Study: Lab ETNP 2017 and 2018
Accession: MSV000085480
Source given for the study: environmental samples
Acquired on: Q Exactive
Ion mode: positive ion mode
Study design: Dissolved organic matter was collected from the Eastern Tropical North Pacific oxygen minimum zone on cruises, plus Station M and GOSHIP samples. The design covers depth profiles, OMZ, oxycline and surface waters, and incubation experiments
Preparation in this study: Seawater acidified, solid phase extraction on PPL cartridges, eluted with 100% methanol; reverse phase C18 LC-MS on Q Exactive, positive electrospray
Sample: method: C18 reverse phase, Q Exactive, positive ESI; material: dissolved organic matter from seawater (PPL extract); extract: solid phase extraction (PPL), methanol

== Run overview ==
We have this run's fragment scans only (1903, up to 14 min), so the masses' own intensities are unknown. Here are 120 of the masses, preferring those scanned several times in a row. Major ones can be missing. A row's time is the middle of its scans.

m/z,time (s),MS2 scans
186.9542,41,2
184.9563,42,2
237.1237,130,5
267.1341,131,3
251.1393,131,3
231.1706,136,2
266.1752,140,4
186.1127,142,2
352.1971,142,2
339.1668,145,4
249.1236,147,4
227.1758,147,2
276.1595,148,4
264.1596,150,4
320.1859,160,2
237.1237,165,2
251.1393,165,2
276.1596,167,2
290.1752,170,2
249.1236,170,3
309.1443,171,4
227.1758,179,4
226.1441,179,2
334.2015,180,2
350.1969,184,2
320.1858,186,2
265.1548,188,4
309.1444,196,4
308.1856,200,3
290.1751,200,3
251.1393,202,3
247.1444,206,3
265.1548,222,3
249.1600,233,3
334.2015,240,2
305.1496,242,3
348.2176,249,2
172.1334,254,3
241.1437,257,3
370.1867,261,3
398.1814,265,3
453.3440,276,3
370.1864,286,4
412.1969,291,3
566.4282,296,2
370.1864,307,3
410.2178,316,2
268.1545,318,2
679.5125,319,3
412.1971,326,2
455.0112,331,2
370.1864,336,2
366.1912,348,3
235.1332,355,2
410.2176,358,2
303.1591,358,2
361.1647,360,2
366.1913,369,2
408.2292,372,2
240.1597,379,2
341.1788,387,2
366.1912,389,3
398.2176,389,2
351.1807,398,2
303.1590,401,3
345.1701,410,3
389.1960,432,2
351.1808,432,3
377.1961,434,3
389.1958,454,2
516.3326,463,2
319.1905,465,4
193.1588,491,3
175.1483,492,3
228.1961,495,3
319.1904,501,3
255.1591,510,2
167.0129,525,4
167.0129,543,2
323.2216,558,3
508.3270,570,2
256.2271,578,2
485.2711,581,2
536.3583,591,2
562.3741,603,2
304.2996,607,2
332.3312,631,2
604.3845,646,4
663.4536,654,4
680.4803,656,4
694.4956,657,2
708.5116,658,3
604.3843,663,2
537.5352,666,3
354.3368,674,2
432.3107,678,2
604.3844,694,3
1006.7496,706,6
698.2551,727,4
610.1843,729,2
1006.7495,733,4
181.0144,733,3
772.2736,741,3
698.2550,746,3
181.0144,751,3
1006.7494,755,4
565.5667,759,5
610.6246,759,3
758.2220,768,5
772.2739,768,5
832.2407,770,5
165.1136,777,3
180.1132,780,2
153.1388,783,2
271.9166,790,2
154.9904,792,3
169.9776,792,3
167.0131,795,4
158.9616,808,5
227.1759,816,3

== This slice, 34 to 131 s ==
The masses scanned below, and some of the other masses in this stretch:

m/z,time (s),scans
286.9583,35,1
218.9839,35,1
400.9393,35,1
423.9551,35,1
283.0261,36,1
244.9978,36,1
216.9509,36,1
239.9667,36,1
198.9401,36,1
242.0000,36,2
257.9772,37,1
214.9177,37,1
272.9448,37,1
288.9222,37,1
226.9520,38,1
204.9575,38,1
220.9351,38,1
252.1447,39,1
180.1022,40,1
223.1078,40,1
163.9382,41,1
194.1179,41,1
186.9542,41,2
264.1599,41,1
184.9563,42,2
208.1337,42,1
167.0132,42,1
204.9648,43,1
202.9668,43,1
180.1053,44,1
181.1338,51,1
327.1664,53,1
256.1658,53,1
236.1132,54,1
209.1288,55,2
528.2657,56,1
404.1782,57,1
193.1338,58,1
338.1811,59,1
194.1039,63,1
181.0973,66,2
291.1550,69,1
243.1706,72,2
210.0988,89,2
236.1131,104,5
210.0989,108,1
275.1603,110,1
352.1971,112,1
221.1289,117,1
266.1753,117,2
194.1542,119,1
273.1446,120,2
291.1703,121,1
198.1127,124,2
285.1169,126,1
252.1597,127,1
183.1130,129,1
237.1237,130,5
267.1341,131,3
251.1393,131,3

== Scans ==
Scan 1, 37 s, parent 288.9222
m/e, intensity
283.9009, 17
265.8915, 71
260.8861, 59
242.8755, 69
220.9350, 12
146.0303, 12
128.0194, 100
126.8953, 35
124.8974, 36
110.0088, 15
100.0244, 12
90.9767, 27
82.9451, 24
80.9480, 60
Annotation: Likely inorganic or metal-containing ion. Confidence 0.80.

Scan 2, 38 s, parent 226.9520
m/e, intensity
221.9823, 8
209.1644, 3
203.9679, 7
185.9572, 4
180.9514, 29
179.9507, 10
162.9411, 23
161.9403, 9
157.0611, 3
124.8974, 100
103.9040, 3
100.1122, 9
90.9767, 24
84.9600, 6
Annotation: Likely salt cluster ion. Confidence 0.80.

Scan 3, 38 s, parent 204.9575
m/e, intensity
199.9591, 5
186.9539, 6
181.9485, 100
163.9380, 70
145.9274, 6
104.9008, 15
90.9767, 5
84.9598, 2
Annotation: Likely inorganic or metal-containing ion. Confidence 0.80.

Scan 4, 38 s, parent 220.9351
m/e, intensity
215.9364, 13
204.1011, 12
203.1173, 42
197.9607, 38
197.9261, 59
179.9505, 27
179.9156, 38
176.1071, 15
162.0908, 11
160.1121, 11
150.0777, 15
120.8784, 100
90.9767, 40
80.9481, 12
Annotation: Likely inorganic or metal-containing ion. Confidence 0.80.

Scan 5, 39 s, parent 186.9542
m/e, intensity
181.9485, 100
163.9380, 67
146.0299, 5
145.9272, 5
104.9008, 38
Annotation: Likely inorganic or metal-containing ion. Confidence 0.80.

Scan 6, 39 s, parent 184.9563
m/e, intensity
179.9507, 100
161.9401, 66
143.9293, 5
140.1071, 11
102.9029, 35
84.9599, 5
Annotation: Likely inorganic or metal-containing ion. Confidence 0.80.

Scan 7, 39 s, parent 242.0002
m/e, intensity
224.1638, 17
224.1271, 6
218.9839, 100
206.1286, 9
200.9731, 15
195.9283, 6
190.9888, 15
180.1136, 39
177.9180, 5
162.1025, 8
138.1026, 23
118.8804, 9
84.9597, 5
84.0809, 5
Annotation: Likely inorganic or metal-containing ion. A better scan would help confirm this. Confidence 0.73.

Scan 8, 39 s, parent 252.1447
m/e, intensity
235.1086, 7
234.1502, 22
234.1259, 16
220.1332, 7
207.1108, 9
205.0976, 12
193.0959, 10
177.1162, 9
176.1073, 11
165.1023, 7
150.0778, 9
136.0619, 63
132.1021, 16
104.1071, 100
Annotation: Small ions: 165.1023 C9H13N2O+, 136.0619 C5H6N5+, 132.1021 C6H14NO2+, 104.1071 C5H14NO+. Often a marker: 136.0619 (protonated adenine), 104.1071 (choline); isomers are possible.

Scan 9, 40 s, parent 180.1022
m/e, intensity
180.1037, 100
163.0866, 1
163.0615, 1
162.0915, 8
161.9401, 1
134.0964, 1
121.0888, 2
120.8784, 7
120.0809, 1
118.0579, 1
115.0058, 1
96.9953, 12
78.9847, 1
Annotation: Mass differences fit H2O to 162.0915. Small ions: 134.0964 C9H12N+, 120.0809 C8H10N+.

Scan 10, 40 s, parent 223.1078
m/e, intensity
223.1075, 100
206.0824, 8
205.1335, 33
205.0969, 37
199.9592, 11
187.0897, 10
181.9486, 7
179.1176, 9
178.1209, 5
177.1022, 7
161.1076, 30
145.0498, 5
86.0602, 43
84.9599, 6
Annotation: C11H15N2O3+; most likely C11H14N2O3 as [M+H]+. No structure assigned. Confidence 0.82.
Peak assignments: 86.0602 C4H8NO+; 161.1076 C10H13N2+ loss of CH2O3; 177.1022 C10H13N2O+ loss of CH2O2; 179.1176 C10H15N2O+ loss of CO2; 205.0969 C11H13N2O2+ loss of H2O; 223.1075 C11H15N2O3+ (precursor)

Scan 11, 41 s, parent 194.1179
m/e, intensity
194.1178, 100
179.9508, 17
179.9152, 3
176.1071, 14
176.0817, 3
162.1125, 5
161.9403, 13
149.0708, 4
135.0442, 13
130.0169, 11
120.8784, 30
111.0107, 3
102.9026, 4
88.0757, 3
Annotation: Ion formula probably C11H16NO2+.

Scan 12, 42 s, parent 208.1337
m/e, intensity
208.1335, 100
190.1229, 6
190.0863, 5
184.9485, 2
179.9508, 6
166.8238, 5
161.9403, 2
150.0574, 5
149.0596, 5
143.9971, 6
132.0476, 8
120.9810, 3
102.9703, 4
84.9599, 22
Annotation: Ion formula C12H18NO2+; adduct and structure open. A better scan would help confirm this.

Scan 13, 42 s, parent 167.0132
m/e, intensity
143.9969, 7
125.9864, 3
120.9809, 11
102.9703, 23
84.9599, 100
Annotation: Likely inorganic or metal-containing ion. Confidence 0.80.

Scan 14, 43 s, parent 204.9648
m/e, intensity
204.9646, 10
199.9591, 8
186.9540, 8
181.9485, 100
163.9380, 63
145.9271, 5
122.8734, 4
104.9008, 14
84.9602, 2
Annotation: Likely inorganic or metal-containing ion. Confidence 0.80.

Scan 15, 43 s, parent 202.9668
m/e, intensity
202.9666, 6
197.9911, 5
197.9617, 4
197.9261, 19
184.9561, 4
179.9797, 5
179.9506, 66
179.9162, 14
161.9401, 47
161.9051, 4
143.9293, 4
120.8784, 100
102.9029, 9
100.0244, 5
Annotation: Likely inorganic or metal-containing ion. Confidence 0.80.

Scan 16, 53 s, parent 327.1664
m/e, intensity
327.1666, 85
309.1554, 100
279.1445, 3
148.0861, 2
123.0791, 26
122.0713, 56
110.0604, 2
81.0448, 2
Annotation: Ion formula probably C14H23N4O5+. Confidence 0.54.
Peak assignments: 122.0713 C6H8N3+; 123.0791 C6H9N3+•; 309.1554 C14H21N4O4+ loss of H2O; 327.1666 C14H23N4O5+ (precursor)

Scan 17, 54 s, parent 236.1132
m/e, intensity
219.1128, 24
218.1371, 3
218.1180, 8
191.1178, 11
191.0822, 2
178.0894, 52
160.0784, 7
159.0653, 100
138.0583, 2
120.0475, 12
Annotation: Likely triacetin, CC(=O)OCC(COC(C)=O)OC(C)=O (C9H14O6, [M+NH4]+). A better scan would help confirm this. Confidence 0.76.
Peak assignments: 159.0653 C7H11O4+ loss of C2H7NO2
Structure candidates for C9H14O6 [M+NH4]+, most likely first: triacetin, CC(=O)OCC(COC(C)=O)OC(C)=O: 0.76; 1,1-diacetyloxypropan-2-yl acetate, CC(=O)OC(C)C(OC(C)=O)OC(C)=O: 0.04; not listed: 0.20

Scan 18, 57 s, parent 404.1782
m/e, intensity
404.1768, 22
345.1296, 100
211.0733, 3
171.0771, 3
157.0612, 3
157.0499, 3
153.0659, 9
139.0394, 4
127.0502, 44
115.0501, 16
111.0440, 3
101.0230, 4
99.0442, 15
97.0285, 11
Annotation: Small ions: 153.0659 C7H9N2O2+, 127.0502 C5H7N2O2+, 115.0501 C4H7N2O2+, 99.0442 C5H7O2+, 97.0285 C5H5O2+.

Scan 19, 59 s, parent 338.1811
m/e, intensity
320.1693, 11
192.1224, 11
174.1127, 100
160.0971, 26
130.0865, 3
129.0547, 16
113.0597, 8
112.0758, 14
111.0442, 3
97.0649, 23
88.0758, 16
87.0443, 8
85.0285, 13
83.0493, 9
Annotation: Ion formula C14H28NO8+; adduct and structure open. Confidence 0.99.
Peak assignments: 83.0493 C5H7O+; 85.0285 C4H5O2+; 87.0443 C4H7O2+; 88.0758 C4H10NO+; 97.0649 C6H9O+; 112.0758 C6H10NO+; 113.0597 C6H9O2+; 129.0547 C6H9O3+; 160.0971 C7H14NO3+; 174.1127 C8H16NO3+; 192.1224 C8H18NO4+; 320.1693 C14H26NO7+ loss of H2O

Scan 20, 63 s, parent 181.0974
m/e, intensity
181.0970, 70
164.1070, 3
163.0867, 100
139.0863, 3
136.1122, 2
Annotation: Ion formula C9H13N2O2+; adduct and structure open. Confidence 1.00.
Peak assignments: 163.0867 C9H11N2O+ loss of H2O; 181.0970 C9H13N2O2+ (precursor)

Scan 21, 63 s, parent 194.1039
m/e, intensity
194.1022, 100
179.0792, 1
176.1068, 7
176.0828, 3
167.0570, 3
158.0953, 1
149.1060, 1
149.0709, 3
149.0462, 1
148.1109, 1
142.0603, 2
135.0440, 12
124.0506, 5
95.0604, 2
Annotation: C8H12N5O+; most likely C8H11N5O as [M+H]+. No structure assigned.

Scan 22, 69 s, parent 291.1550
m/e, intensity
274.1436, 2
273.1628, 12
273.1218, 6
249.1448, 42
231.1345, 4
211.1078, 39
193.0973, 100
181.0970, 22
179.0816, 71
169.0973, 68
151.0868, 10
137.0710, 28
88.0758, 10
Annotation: C12H23N2O6+; most likely C12H22N2O6 as [M+H]+. No structure assigned. Confidence 0.96.
Peak assignments: 88.0758 C4H10NO+; 137.0710 C7H9N2O+; 151.0868 C8H11N2O+; 169.0973 C8H13N2O2+; 179.0816 C9H11N2O2+; 181.0970 C9H13N2O2+; 193.0973 C10H13N2O2+; 211.1078 C10H15N2O3+; 231.1345 C10H19N2O4+ loss of C2H4O2; 249.1448 C10H21N2O5+ loss of C2H2O

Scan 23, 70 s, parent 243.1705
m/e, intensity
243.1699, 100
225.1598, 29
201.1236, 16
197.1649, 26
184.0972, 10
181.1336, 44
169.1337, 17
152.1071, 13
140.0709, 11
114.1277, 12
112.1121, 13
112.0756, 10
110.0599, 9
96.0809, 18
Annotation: Ion formula C12H23N2O3+; adduct and structure open. Confidence 0.98.
Peak assignments: 96.0809 C6H10N+; 110.0599 C6H8NO+; 112.0756 C6H10NO+; 112.1121 C7H14N+; 114.1277 C7H16N+; 140.0709 C7H10NO2+; 152.1071 C9H14NO+ loss of C3H9NO2; 169.1337 C9H17N2O+ loss of C3H6O2; 181.1336 C10H17N2O+ loss of C2H6O2; 184.0972 C9H14NO3+ loss of C3H9N; 197.1649 C11H21N2O+ loss of CH2O2; 201.1236 C9H17N2O3+ loss of C3H6; 225.1598 C12H21N2O2+ loss of H2O; 243.1699 C12H23N2O3+ (precursor)

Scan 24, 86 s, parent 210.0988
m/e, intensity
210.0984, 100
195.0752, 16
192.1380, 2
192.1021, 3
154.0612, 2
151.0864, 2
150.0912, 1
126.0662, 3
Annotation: C8H12N5O2+; most likely C8H11N5O2 as [M+H]+. No structure assigned. Confidence 0.96.
Peak assignments: 126.0662 C5H8N3O+ loss of C3H4N2O; 154.0612 C6H8N3O2+ loss of C2H4N2; 195.0752 C7H9N5O2+•; 210.0984 C8H12N5O2+ (precursor)
Structure candidates for C8H11N5O2 [M+H]+, most likely first: 8-hydroxy-6-imino-1,3,9-trimethylpurin-2-one, Cn1c(=N)c2nc(O)n(C)c2n(C)c1=O: 0.08; 2-amino-6-methoxy-7,9-dimethylpurin-8-one, COc1nc(N)nc2c1n(C)c(=O)n2C: 0.06; 8-Aminocaffeine, Cn1c(=O)c2c(nc(N)n2C)n(C)c1=O: 0.04; Cn1c(=O)c2c(nc(O)n2C)n(C)c1=N (in silico): 0.03; not listed: 0.79

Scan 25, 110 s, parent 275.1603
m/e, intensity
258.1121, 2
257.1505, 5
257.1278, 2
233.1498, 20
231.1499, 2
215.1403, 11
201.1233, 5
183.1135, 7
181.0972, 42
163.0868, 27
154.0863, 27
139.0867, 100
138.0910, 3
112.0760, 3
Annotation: Ion formula C12H23N2O5+; adduct and structure open. Confidence 0.95.
Peak assignments: 139.0867 C7H11N2O+; 154.0863 C8H12NO2+; 163.0868 C9H11N2O+; 181.0972 C9H13N2O2+; 183.1135 C9H15N2O2+ loss of C3H8O3; 201.1233 C9H17N2O3+ loss of C3H6O2; 233.1498 C10H21N2O4+ loss of C2H2O; 257.1505 C12H21N2O4+ loss of H2O

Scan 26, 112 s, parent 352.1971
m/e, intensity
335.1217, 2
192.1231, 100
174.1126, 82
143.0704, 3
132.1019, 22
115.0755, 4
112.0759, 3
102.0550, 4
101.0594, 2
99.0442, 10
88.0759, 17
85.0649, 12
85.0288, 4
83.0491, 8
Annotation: C15H30NO8+; most likely C15H29NO8 as [M+H]+. No structure assigned. Confidence 0.92.
Peak assignments: 83.0491 C5H7O+; 85.0288 C4H5O2+; 85.0649 C5H9O+; 88.0759 C4H10NO+; 99.0442 C5H7O2+; 102.0550 C4H8NO2+; 115.0755 C6H11O2+; 132.1019 C6H14NO2+; 174.1126 C8H16NO3+; 192.1231 C8H18NO4+
Structure candidates for C15H29NO8 [M+H]+, most likely first: COC1COC(OC2C(C)OC(O)C(O)C2N(C)C)C(OC)C1O: 0.09; COC1C(O)C(C)OC(OC2C(C)OC(O)C(O)C2N(C)C)C1O (in silico): 0.06; COC1C(OC2C(O)OC(C)C(O)C2N(C)C)OC(C)C(O)C1O (in silico): 0.03; not listed: 0.82

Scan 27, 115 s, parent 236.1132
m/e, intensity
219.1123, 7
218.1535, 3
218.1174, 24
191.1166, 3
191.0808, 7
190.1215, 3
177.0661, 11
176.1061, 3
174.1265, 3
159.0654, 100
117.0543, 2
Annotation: Likely triacetin, CC(=O)OCC(COC(C)=O)OC(C)=O (C9H14O6, [M+NH4]+). A better scan would help confirm this. Confidence 0.84.
Peak assignments: 159.0654 C7H11O4+ loss of C2H7NO2
Structure candidates for C9H14O6 [M+NH4]+, most likely first: triacetin, CC(=O)OCC(COC(C)=O)OC(C)=O: 0.84; not listed: 0.16

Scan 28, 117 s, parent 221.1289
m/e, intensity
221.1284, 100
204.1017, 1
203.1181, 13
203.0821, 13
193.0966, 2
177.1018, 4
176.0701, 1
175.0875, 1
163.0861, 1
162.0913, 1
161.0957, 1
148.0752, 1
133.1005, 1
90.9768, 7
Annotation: Ion formula C12H17N2O2+; adduct and structure open. Confidence 0.99.
Peak assignments: 133.1005 C10H13+ loss of C2H4N2O2; 148.0752 C9H10NO+ loss of C3H7NO; 161.0957 C11H13O+ loss of CH4N2O; 162.0913 C10H12NO+ loss of C2H5NO; 163.0861 C9H11N2O+ loss of C3H6O; 175.0875 C10H11N2O+ loss of C2H6O; 176.0701 C10H10NO2+ loss of C2H7N; 177.1018 C10H13N2O+ loss of C2H4O; 193.0966 C10H13N2O2+ loss of C2H4; 203.1181 C12H15N2O+ loss of H2O; 204.1017 C12H14NO2+ loss of NH3; 221.1284 C12H17N2O2+ (precursor)

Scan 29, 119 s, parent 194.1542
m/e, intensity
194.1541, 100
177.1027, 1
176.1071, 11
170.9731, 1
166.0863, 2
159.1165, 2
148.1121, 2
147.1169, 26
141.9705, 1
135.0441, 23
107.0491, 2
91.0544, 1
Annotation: Ion formula probably C12H20NO+.

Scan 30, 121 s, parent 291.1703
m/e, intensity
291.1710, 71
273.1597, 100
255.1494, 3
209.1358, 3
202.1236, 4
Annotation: Tentatively Procaterol, CCC(NC(C)C)C(O)c1ccc(O)c2nc(O)ccc12 or a related isomer (C16H22N2O3, [M+H]+). Confidence 0.63.
Peak assignments: 273.1597 C16H21N2O2+ loss of H2O; 291.1710 C16H23N2O3+ (precursor)
Structure candidates for C16H22N2O3 [M+H]+, most likely first: Procaterol, CCC(NC(C)C)C(O)c1ccc(O)c2nc(O)ccc12: 0.39; CC1CC23NC4CCN2C(=O)CCC32C(CC(=O)C42)C1O (in silico): 0.03; not listed: 0.58

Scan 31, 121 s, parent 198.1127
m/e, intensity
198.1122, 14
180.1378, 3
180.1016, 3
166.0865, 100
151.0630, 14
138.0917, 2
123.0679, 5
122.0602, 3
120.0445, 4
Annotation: C10H16NO3+; most likely C10H15NO3 as [M+H]+. No structure assigned. Confidence 0.98.
Peak assignments: 120.0445 C7H6NO+; 151.0630 C8H9NO2+•; 166.0865 C9H12NO2+ loss of CH4O; 198.1122 C10H16NO3+ (precursor)

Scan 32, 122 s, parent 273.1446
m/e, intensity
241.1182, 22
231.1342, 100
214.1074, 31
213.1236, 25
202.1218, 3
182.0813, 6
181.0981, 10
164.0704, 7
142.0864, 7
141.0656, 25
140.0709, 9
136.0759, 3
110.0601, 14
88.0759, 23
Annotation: Ion formula C12H21N2O5+; adduct and structure open. Confidence 0.99.
Peak assignments: 88.0759 C4H10NO+; 110.0601 C6H8NO+; 140.0709 C7H10NO2+; 141.0656 C6H9N2O2+; 142.0864 C7H12NO2+; 164.0704 C9H10NO2+; 181.0981 C9H13N2O2+ loss of C3H8O3; 182.0813 C9H12NO3+ loss of C3H9NO2; 213.1236 C10H17N2O3+ loss of C2H4O2; 214.1074 C10H16NO4+ loss of C2H5NO; 231.1342 C10H19N2O4+ loss of C2H2O; 241.1182 C11H17N2O4+ loss of CH4O

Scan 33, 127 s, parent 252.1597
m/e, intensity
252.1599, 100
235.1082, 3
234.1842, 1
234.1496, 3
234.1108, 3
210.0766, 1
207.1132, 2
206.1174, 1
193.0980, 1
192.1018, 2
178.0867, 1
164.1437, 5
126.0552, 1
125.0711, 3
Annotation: Ion formula probably C14H22NO3+.

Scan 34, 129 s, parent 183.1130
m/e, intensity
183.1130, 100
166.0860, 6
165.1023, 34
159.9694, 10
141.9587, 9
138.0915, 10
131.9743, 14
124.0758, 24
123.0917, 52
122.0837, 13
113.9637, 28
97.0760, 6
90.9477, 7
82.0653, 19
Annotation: Ion formula probably C9H15N2O2+. Confidence 0.84.
Peak assignments: 82.0653 C5H8N+; 97.0760 C5H9N2+ loss of C4H6O2; 122.0837 C7H10N2+•; 123.0917 C7H11N2+ loss of C2H4O2; 124.0758 C7H10NO+ loss of C2H5NO; 138.0915 C8H12NO+ loss of CH3NO; 165.1023 C9H13N2O+ loss of H2O; 166.0860 C9H12NO2+ loss of NH3; 183.1130 C9H15N2O2+ (precursor)

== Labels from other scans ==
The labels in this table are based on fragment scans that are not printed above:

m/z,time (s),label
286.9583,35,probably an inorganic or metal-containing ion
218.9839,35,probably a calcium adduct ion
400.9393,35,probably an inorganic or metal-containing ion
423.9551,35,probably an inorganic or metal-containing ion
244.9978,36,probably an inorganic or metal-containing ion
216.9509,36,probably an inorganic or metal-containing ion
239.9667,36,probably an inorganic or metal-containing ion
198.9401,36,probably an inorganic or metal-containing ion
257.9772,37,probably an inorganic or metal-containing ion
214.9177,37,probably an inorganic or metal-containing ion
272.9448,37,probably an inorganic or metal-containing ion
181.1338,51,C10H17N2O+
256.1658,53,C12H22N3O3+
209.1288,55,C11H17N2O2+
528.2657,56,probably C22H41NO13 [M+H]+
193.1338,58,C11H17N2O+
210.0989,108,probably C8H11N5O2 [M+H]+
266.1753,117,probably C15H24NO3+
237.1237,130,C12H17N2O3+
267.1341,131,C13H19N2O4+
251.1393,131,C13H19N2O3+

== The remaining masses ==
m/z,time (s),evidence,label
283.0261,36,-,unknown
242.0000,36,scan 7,probably an inorganic or metal-containing ion
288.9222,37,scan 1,probably an inorganic or metal-containing ion
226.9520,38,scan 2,probably a salt cluster ion
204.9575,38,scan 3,probably an inorganic or metal-containing ion
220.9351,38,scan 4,probably an inorganic or metal-containing ion
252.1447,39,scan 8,unknown
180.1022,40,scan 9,unknown
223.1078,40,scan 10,probably C11H14N2O3 [M+H]+
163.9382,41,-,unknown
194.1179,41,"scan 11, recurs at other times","tentatively C11H16NO2+ (perhaps background, or a peak's tail)"
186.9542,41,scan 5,probably an inorganic or metal-containing ion
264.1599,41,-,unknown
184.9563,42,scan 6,probably an inorganic or metal-containing ion
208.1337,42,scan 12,probably C12H18NO2+
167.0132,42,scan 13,probably an inorganic or metal-containing ion
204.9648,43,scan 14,probably an inorganic or metal-containing ion
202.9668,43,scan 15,probably an inorganic or metal-containing ion
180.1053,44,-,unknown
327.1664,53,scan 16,tentatively C14H23N4O5+
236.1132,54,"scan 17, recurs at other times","likely triacetin, C9H14O6 [M+NH4]+ (perhaps background, or a peak's tail)"
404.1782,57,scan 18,unknown
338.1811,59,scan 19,C14H28NO8+
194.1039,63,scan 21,probably C8H11N5O [M+H]+
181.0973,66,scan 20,C9H13N2O2+
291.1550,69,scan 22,probably C12H22N2O6 [M+H]+
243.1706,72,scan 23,C12H23N2O3+
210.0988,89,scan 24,probably C8H11N5O2 [M+H]+
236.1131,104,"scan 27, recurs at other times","likely triacetin, C9H14O6 [M+NH4]+ (perhaps background, or a peak's tail)"
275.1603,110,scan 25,C12H23N2O5+
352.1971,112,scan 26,probably C15H29NO8 [M+H]+
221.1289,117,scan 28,C12H17N2O2+
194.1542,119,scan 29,tentatively C12H20NO+
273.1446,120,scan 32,C12H21N2O5+
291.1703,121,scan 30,"tentatively Procaterol or an isomer, C16H22N2O3 [M+H]+"
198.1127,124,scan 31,probably C10H15NO3 [M+H]+
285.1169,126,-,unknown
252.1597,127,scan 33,tentatively C14H22NO3+
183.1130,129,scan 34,tentatively C9H15N2O2+